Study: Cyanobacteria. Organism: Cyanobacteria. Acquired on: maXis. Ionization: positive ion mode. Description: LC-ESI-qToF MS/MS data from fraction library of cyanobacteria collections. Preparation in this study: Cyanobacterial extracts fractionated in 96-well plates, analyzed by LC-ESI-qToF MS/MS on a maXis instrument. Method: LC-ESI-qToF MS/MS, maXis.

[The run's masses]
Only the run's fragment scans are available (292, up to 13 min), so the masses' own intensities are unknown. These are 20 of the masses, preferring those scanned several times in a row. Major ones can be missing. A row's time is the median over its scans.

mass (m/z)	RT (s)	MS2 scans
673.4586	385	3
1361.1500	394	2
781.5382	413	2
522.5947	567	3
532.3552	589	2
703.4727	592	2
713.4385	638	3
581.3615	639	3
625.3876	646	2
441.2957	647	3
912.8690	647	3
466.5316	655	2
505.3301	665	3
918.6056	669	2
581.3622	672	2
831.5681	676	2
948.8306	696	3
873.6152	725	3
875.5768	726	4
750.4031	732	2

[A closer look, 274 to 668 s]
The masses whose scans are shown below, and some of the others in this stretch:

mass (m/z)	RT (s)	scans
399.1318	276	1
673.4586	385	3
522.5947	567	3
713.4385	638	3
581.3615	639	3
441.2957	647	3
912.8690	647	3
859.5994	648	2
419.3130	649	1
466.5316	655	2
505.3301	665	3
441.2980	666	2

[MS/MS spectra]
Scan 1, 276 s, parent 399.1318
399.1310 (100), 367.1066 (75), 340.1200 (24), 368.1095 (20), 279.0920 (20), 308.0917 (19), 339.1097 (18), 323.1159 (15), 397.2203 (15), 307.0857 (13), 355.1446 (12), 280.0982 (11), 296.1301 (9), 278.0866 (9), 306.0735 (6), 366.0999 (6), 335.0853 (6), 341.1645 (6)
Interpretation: Likely formula C24H18N2O4 ([M+H]+, ion C24H19N2O4+). Confidence 0.94.
Assigned peaks:
279.0920: C20H11N2+
280.0982: C17H14NO3+
306.0735: C18H12NO4+ (C6H7N lost)
307.0857: C21H11N2O+ (C3H8O3 lost)
308.0917: C18H14NO4+ (C6H5N lost)
323.1159: C22H15N2O+ (C2H4O3 lost)
339.1097: C22H15N2O2+ (C2H4O2 lost)
355.1446: C23H19N2O2+ (CO2 lost)
367.1066: C23H15N2O3+ (CH4O lost)
399.1310: C24H19N2O4+ precursor

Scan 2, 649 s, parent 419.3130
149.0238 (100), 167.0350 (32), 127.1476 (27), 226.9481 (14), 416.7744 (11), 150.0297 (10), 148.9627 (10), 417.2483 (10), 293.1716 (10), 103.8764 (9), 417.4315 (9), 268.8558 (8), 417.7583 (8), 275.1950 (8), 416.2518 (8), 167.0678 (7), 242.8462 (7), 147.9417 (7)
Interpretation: Tentatively Diisononyl phthalate, CC(C)CCCCCCOC(=O)c1ccccc1C(=O)OCCCCCCC(C)C or a related isomer (C26H42O4, [M+H]+). This scan alone may not settle the call. Confidence 0.57.
Assigned peaks:
127.1476: C9H19+
149.0238: C8H5O3+
167.0350: C8H7O4+
293.1716: C17H25O4+
Possible structures for C26H42O4 [M+H]+ (probability):
Diisononyl phthalate, CC(C)CCCCCCOC(=O)c1ccccc1C(=O)OCCCCCCC(C)C (35%)
Bis(3,5,5-trimethylhexyl) phthalate, CC(CCOC(=O)c1ccccc1C(=O)OCCC(C)CC(C)(C)C)CC(C)(C)C (5%)
Di(2,6-dimethyl-4-heptyl) phthalate, CC(C)CC(CC(C)C)OC(=O)c1ccccc1C(=O)OC(CC(C)C)CC(C)C (3%)
bis(4,6-dimethylheptyl) benzene-1,2-dicarboxylate, CC(C)CC(C)CCCOC(=O)c1ccccc1C(=O)OCCCC(C)CC(C)C (3%)
none of these (54%)

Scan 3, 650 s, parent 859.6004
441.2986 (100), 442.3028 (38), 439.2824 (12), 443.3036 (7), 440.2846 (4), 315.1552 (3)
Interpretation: Appears at about the same time as scan 2, and the two masses fit one molecule, C26H42O4, as [M+H]+ there and [2M+Na]+ here. That would make the ion C52H84NaO8+.

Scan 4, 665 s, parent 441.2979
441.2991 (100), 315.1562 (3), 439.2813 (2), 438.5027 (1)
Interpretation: The ion is C26H42NaO4+. Confidence 0.92.
Assigned peaks:
315.1562: C17H24NaO4+
441.2991: C26H42NaO4+ precursor
Possible structures for C26H42O4 [M+Na]+ (probability):
Diisononyl phthalate, CC(C)CCCCCCOC(=O)c1ccccc1C(=O)OCCCCCCC(C)C (36%)
bis(2,5-dimethylheptyl) benzene-1,2-dicarboxylate, CCC(C)CCC(C)COC(=O)c1ccccc1C(=O)OCC(C)CCC(C)CC (6%)
bis(2-methyloctyl) benzene-1,2-dicarboxylate, CCCCCCC(C)COC(=O)c1ccccc1C(=O)OCC(C)CCCCCC (5%)
CCCCC(CC)CCOC(=O)c1ccccc1C(=O)OCC(C)CCC(C)CC (4%)
bis(2-ethylheptyl) benzene-1,2-dicarboxylate, CCCCCC(CC)COC(=O)c1ccccc1C(=O)OCC(CC)CCCCC (4%)
none of these (45%)

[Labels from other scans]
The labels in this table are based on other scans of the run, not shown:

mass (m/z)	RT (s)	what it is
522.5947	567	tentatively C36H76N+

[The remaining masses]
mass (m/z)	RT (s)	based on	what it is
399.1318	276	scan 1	probably C24H18N2O4 [M+H]+
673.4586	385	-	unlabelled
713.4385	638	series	probably an ethoxylated polymer, in a series 44.026 Da apart in neutral mass
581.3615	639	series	probably an ethoxylated polymer, in a series 44.026 Da apart in neutral mass
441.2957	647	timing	probably [M+Na]+ of the molecule that gives 419.3130 (tentatively Diisononyl phthalate or an isomer), usually a lab contaminant
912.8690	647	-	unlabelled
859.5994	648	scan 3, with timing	probably [2M+Na]+ of the molecule that gives 419.3130 (tentatively Diisononyl phthalate or an isomer), usually a lab contaminant
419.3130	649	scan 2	tentatively Diisononyl phthalate or an isomer, C26H42O4 [M+H]+, usually a lab contaminant
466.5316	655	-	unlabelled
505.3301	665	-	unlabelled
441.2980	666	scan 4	C26H42NaO4+

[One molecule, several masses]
- At 649 s, 3 masses probably come from one molecule, tentatively Diisononyl phthalate or an isomer (C26H42O4), usually a lab contaminant: 419.3130 [M+H]+, 441.2957 [M+Na]+ and 859.5994 [2M+Na]+.